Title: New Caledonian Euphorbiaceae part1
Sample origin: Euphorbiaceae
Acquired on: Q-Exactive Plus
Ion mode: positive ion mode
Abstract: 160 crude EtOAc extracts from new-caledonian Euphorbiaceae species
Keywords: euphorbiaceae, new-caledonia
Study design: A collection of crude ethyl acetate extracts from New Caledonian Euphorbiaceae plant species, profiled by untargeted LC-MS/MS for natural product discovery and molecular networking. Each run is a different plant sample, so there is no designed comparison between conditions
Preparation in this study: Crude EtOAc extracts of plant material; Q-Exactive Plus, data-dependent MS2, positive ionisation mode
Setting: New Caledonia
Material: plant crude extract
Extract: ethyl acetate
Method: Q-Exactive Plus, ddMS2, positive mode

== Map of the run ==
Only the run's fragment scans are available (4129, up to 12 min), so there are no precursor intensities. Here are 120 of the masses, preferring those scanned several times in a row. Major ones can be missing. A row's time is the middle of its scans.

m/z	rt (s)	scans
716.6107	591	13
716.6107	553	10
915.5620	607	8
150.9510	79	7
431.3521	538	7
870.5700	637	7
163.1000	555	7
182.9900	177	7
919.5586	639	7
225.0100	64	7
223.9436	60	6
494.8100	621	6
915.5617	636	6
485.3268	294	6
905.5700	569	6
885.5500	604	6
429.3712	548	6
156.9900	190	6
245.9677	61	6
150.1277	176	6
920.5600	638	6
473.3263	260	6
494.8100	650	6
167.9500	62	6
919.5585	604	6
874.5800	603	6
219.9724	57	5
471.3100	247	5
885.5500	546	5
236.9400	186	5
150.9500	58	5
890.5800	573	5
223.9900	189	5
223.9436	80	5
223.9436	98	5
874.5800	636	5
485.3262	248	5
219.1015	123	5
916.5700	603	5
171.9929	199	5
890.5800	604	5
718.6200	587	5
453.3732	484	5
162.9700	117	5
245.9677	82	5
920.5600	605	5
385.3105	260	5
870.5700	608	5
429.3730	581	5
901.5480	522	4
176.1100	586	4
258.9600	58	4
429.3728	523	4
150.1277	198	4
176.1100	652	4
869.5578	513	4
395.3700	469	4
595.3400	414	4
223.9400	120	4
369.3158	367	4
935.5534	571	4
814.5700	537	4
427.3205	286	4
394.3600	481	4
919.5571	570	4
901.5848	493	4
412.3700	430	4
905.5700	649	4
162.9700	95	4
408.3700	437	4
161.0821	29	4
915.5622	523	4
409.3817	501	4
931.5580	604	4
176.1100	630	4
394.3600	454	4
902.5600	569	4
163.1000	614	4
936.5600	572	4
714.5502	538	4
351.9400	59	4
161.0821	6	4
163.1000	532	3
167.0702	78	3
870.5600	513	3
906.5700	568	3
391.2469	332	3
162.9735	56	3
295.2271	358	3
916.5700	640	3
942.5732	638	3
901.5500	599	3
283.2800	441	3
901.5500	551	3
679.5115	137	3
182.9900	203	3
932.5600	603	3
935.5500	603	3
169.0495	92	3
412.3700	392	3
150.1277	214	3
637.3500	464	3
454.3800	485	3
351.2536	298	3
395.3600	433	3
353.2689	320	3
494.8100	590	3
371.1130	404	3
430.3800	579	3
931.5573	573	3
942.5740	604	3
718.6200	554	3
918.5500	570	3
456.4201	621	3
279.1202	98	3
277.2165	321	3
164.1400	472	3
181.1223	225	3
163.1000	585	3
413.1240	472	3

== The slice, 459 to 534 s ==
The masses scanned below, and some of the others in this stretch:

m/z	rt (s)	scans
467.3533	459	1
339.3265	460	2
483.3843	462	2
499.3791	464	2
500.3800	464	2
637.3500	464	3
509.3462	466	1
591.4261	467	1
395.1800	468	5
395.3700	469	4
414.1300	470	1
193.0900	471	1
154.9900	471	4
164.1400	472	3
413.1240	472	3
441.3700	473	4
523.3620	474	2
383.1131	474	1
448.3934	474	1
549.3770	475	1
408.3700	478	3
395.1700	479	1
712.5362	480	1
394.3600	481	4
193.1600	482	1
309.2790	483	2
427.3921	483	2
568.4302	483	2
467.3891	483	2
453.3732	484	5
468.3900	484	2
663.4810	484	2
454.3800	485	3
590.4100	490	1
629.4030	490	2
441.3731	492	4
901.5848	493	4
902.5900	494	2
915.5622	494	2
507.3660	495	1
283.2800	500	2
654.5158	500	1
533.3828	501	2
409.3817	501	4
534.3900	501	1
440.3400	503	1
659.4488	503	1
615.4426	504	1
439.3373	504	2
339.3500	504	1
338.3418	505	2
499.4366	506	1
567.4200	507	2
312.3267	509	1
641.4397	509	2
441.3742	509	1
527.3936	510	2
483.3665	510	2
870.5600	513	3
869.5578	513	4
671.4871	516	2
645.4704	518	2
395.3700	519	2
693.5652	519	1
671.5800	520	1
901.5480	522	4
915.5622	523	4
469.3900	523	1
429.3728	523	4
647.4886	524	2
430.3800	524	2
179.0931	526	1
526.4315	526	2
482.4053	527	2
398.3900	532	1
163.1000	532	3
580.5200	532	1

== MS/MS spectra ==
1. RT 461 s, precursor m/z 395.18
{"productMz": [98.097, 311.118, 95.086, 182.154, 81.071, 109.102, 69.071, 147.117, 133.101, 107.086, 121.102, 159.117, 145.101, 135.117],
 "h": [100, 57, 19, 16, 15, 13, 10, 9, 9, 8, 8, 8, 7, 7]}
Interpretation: Small ions: 109.102 C8H13+, 107.086 C8H11+, 98.097 C6H12N+, 95.086 C7H11+, 81.071 C6H9+, 69.071 C5H9+. No confident formula. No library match.

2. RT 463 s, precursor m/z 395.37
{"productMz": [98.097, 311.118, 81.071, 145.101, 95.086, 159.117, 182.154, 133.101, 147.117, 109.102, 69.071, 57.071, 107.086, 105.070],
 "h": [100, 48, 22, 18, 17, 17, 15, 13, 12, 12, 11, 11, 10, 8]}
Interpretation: Small ions: 109.102 C8H13+, 107.086 C8H11+, 105.070 C8H9+, 98.097 C6H12N+, 95.086 C7H11+, 81.071 C6H9+, 69.071 C5H9+, 57.071 C4H9+. No confident formula. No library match.

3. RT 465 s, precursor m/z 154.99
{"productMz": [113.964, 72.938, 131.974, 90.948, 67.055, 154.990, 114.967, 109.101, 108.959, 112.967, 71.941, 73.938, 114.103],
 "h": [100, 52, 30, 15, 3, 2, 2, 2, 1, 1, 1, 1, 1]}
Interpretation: Reads as inorganic or metal-containing ion. (p = 0.80)

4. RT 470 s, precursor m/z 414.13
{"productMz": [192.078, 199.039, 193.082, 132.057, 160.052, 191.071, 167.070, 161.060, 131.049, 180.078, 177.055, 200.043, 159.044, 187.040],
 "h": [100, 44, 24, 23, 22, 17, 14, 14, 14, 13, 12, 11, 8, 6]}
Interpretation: No confident formula. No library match.

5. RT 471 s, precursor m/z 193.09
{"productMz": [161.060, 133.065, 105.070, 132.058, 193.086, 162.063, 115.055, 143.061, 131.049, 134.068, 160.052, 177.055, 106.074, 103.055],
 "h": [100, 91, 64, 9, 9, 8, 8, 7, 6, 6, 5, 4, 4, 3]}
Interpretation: No confident formula. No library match.

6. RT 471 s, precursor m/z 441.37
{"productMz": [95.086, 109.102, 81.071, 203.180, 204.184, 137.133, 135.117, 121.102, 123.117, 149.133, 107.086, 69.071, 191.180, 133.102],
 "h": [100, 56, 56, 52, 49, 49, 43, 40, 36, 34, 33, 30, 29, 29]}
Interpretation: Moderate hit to 22-Hydoxy-2-hopen-1-one, C12CCC3C4(C)CCC(C(C)(C)O)C4CCC3(C)C1(C)CCC1C(C)(C)C=CC(=O)C12C; C30H48O2 as [M+H]+. The formula is firmer than the structure.
Peak formulas, by exact mass:
69.071 C5H9+
81.071 C6H9+
95.086 C7H11+
107.086 C8H11+
109.102 C8H13+
137.133 C10H17+
191.180 C14H23+
203.180 C15H23+

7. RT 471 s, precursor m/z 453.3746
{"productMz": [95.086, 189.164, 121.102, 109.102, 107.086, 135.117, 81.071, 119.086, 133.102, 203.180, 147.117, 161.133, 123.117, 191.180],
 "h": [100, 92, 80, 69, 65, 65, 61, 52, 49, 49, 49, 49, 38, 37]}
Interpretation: C31H50O3, seen as [M+H-H2O]+. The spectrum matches Katonic acid methyl ester, COC(=O)C1(C)CCC2(C)CCC3(C)C(=CCC4C5(C)CCC(O)C(C)(C)C5CCC43C)C2C1 (MSI level 2). Compound class: Lipids and lipid-like molecules > Prenol lipids.
Peak formulas, by exact mass:
81.071 C6H9+
95.086 C7H11+
107.086 C8H11+
109.102 C8H13+
119.086 C9H11+
189.164 C14H21+
191.180 C14H23+
203.180 C15H23+

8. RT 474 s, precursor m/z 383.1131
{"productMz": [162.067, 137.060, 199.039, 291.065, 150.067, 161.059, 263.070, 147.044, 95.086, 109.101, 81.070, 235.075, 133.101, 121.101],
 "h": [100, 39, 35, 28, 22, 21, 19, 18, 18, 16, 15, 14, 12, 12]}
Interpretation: Small ions: 109.101 C8H13+, 95.086 C7H11+, 81.070 C6H9+. No confident formula. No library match.

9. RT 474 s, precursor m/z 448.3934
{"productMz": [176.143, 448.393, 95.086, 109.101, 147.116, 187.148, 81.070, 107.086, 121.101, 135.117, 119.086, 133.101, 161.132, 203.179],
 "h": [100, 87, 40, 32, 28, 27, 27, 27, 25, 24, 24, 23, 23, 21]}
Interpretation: Small ions: 119.086 C9H11+, 109.101 C8H13+, 107.086 C8H11+, 95.086 C7H11+, 81.070 C6H9+. No confident formula. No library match.

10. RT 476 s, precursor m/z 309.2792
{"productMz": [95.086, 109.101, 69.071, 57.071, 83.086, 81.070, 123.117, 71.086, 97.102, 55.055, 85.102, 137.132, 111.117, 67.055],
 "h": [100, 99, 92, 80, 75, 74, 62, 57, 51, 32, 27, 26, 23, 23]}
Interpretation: C20H36O2, [M+H]+: FA 20:2 or an isomer (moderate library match). The chain is known only by its carbons and double bonds.
Peak formulas, by exact mass:
67.055 C5H7+
81.070 C6H9+
83.086 C6H11+
85.102 C6H13+
95.086 C7H11+
97.102 C7H13+
109.101 C8H13+
111.117 C8H15+
137.132 C10H17+

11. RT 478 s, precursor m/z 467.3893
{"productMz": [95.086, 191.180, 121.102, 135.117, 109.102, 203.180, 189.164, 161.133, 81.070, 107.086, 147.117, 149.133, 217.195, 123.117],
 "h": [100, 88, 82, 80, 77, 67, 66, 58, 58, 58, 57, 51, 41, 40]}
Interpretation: 4,5,9,9,13,20,20-heptamethyl-24-oxahexacyclo[17.3.2.0<1,18>.0<4,17>.0<5,14>.0< 8,13>]tetracos-10-yl acetate, C32H52O3, [M+H-H2O]+, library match (level 2). SMILES CC(=O)OC1CCC2(C)C(CCC3(C)C2CCC2C4C5OCC4(CCC5(C)C)CCC23C)C1(C)C. Class: Prenol lipids.
Peak formulas, by exact mass:
81.070 C6H9+
95.086 C7H11+
107.086 C8H11+
109.102 C8H13+
189.164 C14H21+
191.180 C14H23+
203.180 C15H23+
217.195 C16H25+

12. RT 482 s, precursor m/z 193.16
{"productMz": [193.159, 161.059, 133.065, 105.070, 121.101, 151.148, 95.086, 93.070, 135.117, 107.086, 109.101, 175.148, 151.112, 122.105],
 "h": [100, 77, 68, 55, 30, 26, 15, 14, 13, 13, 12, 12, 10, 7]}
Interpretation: Small ions: 151.148 C11H19+, 109.101 C8H13+, 107.086 C8H11+, 105.070 C8H9+, 95.086 C7H11+, 93.070 C7H9+. No confident formula. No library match.

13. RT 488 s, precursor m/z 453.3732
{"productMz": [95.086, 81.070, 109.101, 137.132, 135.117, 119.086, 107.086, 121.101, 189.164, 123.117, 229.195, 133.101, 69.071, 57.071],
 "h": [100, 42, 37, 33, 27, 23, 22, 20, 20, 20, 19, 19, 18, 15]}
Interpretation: Katonic acid methyl ester, C31H50O3, [M+H-H2O]+, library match (level 2). SMILES COC(=O)C1(C)CCC2(C)CCC3(C)C(=CCC4C5(C)CCC(O)C(C)(C)C5CCC43C)C2C1.
Peak formulas, by exact mass:
57.071 C4H9+
69.071 C5H9+
81.070 C6H9+
95.086 C7H11+
107.086 C8H11+
109.101 C8H13+
119.086 C9H11+
137.132 C10H17+
189.164 C14H21+

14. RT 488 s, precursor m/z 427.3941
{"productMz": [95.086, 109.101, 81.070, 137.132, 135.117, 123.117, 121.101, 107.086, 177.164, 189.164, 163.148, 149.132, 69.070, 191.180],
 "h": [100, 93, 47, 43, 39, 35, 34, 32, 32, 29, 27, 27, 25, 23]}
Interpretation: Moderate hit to lanosterol, CC(C)=CCCC(C)C1CCC2(C)C3=C(CCC12C)C1(C)CCC(O)C(C)(C)C1CC3; C30H50O as [M+H]+. The formula is firmer than the structure.
Peak formulas, by exact mass:
69.070 C5H9+
81.070 C6H9+
95.086 C7H11+
107.086 C8H11+
109.101 C8H13+
137.132 C10H17+
191.180 C14H23+

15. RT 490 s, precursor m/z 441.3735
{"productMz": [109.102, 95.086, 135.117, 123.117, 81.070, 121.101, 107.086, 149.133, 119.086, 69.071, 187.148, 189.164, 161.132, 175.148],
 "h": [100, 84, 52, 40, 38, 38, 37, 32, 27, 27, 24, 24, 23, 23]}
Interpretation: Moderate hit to 22-Hydoxy-2-hopen-1-one, C1=CC(C)(C)C2CCC3(C)C(CCC4C5(C)CCC(C(C)(C)O)C5CCC43C)C2(C)C1=O; C30H48O2 as [M+H]+. The formula is firmer than the structure.
Peak formulas, by exact mass:
69.071 C5H9+
81.070 C6H9+
95.086 C7H11+
107.086 C8H11+
109.102 C8H13+
119.086 C9H11+
175.148 C13H19+
187.148 C14H19+
189.164 C14H21+

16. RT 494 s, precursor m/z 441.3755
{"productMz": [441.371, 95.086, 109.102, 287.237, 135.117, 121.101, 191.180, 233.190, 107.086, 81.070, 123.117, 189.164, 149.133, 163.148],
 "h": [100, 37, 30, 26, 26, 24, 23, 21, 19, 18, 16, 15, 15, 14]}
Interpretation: Level 2: 11-oxo-alpha-amyrin | C30H48O2 | [M+H]+ | CC12CCC3(C)CCC(C)C(C)C3C1=CC(=O)C1C3(C)CCC(O)C(C)(C)C3CCC12C Could also be 22-Hydoxy-2-hopen-1-one (CC(C)(O)C1CCC2(C)C1CCC1(C)C2CCC2C3(C)C(=O)C=CC(C)(C)C3CCC21C). Belongs to Lipids and lipid-like molecules / Prenol lipids.
Peak formulas, by exact mass:
81.070 C6H9+
95.086 C7H11+
107.086 C8H11+
109.102 C8H13+
163.148 C12H19+
189.164 C14H21+
191.180 C14H23+
233.190 C16H25O+
287.237 C20H31O+
441.371 C30H49O2+ (precursor)

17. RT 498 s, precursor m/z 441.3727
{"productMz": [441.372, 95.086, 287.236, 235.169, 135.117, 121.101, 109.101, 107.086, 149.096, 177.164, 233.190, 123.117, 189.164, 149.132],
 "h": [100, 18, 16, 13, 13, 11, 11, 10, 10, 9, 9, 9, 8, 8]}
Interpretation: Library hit: 11-oxo-alpha-amyrin; C30H48O2; [M+H]+; CC1CCC2(C)CCC3(C)C(=CC(=O)C4C5(C)CCC(O)C(C)(C)C5CCC43C)C2C1C.
Peak formulas, by exact mass:
95.086 C7H11+
107.086 C8H11+
109.101 C8H13+
149.096 C10H13O+
177.164 C13H21+
189.164 C14H21+
233.190 C16H25O+
235.169 C15H23O2+
287.236 C20H31O+
441.372 C30H49O2+ (precursor)

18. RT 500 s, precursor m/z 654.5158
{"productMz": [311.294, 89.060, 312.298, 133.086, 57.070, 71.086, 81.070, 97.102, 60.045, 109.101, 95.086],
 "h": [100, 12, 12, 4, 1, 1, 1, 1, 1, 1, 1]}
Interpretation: Small ions: 89.060 C4H9O2+. No confident formula. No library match.

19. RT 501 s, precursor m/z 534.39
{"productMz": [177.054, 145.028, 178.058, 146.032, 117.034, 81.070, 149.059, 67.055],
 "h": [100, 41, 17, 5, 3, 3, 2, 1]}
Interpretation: Ion formula probably C32H53O6+. The selected precursor is its M+1 isotope peak. (p = 0.62)

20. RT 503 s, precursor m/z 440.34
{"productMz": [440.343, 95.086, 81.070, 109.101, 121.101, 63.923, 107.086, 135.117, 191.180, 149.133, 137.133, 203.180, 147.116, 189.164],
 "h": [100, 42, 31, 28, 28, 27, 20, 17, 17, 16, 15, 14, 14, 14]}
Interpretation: Small ions: 137.133 C10H17+, 109.101 C8H13+, 107.086 C8H11+, 95.086 C7H11+, 81.070 C6H9+. No confident formula. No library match.

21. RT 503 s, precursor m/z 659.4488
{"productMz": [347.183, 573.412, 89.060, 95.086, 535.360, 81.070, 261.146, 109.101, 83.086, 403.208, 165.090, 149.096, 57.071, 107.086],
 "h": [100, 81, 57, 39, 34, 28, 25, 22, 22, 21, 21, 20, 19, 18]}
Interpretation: Small ions: 149.096 C10H13O+, 109.101 C8H13+, 107.086 C8H11+, 95.086 C7H11+, 89.060 C4H9O2+, 83.086 C6H11+, 81.070 C6H9+, 57.071 C4H9+. No confident formula. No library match.

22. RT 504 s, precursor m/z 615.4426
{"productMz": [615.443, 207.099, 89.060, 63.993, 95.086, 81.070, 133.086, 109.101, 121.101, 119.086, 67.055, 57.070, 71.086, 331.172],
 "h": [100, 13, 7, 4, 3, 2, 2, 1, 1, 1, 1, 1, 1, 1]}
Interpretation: Small ions: 119.086 C9H11+, 109.101 C8H13+, 95.086 C7H11+, 89.060 C4H9O2+, 81.070 C6H9+, 71.086 C5H11+, 67.055 C5H7+, 57.070 C4H9+. No confident formula. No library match.

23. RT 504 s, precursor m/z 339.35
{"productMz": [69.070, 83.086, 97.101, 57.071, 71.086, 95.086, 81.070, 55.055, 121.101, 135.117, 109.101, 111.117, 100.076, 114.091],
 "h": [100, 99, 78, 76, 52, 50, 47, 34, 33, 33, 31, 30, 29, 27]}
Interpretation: Small ions: 111.117 C8H15+, 109.101 C8H13+, 100.076 C5H10NO+, 97.101 C7H13+, 95.086 C7H11+, 83.086 C6H11+, 81.070 C6H9+, 71.086 C5H11+, 69.070 C5H9+, 57.071 C4H9+, 55.055 C4H7+. No confident formula. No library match.

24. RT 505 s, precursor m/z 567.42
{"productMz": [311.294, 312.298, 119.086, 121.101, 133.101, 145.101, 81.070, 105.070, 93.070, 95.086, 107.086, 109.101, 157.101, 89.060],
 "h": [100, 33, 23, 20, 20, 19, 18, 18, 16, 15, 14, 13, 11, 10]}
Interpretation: Small ions: 157.101 C12H13+, 119.086 C9H11+, 109.101 C8H13+, 107.086 C8H11+, 105.070 C8H9+, 95.086 C7H11+, 93.070 C7H9+, 89.060 C4H9O2+, 81.070 C6H9+. No confident formula. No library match.

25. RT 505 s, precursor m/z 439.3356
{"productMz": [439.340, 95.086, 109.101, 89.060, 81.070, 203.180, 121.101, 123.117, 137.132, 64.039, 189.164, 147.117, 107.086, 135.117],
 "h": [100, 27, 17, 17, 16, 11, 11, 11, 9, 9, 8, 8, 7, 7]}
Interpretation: Small ions: 137.132 C10H17+, 109.101 C8H13+, 107.086 C8H11+, 95.086 C7H11+, 89.060 C4H9O2+, 81.070 C6H9+. No confident formula. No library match.

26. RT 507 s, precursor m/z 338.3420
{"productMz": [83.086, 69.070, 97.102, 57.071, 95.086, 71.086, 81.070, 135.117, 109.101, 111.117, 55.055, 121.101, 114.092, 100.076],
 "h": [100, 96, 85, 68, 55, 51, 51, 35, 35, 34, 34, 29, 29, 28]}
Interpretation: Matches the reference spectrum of FA 22:1 amide: C22H43NO, ion [M+H]+.
Peak formulas, by exact mass:
55.055 C4H7+
57.071 C4H9+
69.070 C5H9+
71.086 C5H11+
81.070 C6H9+
83.086 C6H11+
95.086 C7H11+
97.102 C7H13+
100.076 C5H10NO+
109.101 C8H13+
111.117 C8H15+
114.092 C6H12NO+

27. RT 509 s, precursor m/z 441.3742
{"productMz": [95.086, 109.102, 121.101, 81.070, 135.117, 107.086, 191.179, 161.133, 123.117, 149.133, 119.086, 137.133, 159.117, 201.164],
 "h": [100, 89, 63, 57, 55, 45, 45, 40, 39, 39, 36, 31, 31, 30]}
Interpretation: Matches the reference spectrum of 22-Hydoxy-2-hopen-1-one. Formula C30H48O2, ion [M+H]+, structure CC(C)(O)C1CCC2(C)C1CCC1(C)C2CCC2C3(C)C(=O)C=CC(C)(C)C3CCC21C.
Peak formulas, by exact mass:
81.070 C6H9+
95.086 C7H11+
107.086 C8H11+
109.102 C8H13+
119.086 C9H11+
137.133 C10H17+
191.179 C14H23+
201.164 C15H21+

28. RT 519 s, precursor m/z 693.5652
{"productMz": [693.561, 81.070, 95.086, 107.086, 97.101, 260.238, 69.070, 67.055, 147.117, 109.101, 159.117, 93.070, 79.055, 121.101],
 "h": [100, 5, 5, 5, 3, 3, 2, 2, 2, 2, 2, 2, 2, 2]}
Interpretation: Small ions: 109.101 C8H13+, 107.086 C8H11+, 97.101 C7H13+, 95.086 C7H11+, 93.070 C7H9+, 81.070 C6H9+, 79.055 C6H7+, 69.070 C5H9+, 67.055 C5H7+. No confident formula. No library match.

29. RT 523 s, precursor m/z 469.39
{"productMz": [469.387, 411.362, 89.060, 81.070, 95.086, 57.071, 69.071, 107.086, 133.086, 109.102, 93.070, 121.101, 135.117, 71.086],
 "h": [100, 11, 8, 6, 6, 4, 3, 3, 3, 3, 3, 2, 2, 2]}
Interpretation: Small ions: 109.102 C8H13+, 107.086 C8H11+, 95.086 C7H11+, 93.070 C7H9+, 89.060 C4H9O2+, 81.070 C6H9+, 71.086 C5H11+, 69.071 C5H9+, 57.071 C4H9+. No confident formula. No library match.

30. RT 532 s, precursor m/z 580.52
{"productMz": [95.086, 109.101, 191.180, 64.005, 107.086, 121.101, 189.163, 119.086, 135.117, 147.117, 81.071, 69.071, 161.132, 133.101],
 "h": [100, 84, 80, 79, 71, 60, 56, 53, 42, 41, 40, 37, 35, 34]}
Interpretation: Small ions: 119.086 C9H11+, 109.101 C8H13+, 107.086 C8H11+, 95.086 C7H11+, 81.071 C6H9+, 69.071 C5H9+. No confident formula. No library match.

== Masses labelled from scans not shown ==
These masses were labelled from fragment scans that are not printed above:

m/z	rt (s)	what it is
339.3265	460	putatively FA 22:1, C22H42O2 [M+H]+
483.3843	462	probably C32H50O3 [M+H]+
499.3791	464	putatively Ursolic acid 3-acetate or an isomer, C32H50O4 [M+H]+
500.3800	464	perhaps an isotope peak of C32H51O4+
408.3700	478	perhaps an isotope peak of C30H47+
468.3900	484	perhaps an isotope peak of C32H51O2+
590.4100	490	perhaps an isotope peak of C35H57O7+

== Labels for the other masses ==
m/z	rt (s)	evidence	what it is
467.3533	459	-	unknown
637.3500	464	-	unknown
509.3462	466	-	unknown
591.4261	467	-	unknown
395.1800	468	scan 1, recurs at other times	unknown (perhaps background, or a peak's tail)
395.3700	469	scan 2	unknown
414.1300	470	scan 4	unknown
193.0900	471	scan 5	unknown
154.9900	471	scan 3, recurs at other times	probably an inorganic or metal-containing ion (perhaps background, or a peak's tail)
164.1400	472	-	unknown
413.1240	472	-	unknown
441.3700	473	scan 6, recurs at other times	tentatively 22-Hydoxy-2-hopen-1-one or an isomer, C30H48O2 [M+H]+ (perhaps background, or a peak's tail)
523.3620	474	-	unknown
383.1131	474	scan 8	unknown
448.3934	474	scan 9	unknown
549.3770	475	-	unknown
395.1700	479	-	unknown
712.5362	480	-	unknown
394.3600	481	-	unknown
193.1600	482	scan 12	unknown
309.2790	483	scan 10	tentatively FA 20:2 or an isomer, C20H36O2 [M+H]+
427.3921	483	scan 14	tentatively lanosterol or an isomer, C30H50O [M+H]+
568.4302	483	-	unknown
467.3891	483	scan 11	putatively 4,5,9,9,13,20,20-heptamethyl-24-oxahexacyclo[17.3.2.0<1,18>.0<4,17>.0<5,14>.0< 8,13>]tetracos-10-yl acetate, C32H52O3 [M+H-H2O]+
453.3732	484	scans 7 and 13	putatively Katonic acid methyl ester, C31H50O3 [M+H-H2O]+
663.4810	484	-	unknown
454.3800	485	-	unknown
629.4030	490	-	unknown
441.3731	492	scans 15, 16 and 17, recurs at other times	putatively 11-oxo-alpha-amyrin or an isomer, C30H48O2 [M+H]+ (perhaps background, or a peak's tail)
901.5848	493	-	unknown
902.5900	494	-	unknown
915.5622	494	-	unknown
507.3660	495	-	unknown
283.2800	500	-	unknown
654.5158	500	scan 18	unknown
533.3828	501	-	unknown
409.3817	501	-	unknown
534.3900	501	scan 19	perhaps an isotope peak of C32H53O6+
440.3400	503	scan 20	unknown
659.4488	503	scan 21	unknown
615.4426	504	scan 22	unknown
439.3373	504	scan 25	unknown
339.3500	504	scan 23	unknown
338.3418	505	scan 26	putatively FA 22:1 amide, C22H43NO [M+H]+, usually a lab contaminant
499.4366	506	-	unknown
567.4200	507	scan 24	unknown
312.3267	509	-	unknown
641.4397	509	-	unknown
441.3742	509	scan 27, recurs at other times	putatively 22-Hydoxy-2-hopen-1-one, C30H48O2 [M+H]+ (perhaps background, or a peak's tail)
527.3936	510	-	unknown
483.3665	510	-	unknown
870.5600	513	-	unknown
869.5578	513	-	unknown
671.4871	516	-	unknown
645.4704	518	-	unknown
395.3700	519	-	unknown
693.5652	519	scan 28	unknown
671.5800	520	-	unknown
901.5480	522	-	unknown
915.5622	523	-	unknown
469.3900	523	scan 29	unknown
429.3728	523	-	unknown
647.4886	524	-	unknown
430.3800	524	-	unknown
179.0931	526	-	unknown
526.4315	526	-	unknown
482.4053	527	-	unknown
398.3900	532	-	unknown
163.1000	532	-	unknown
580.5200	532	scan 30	unknown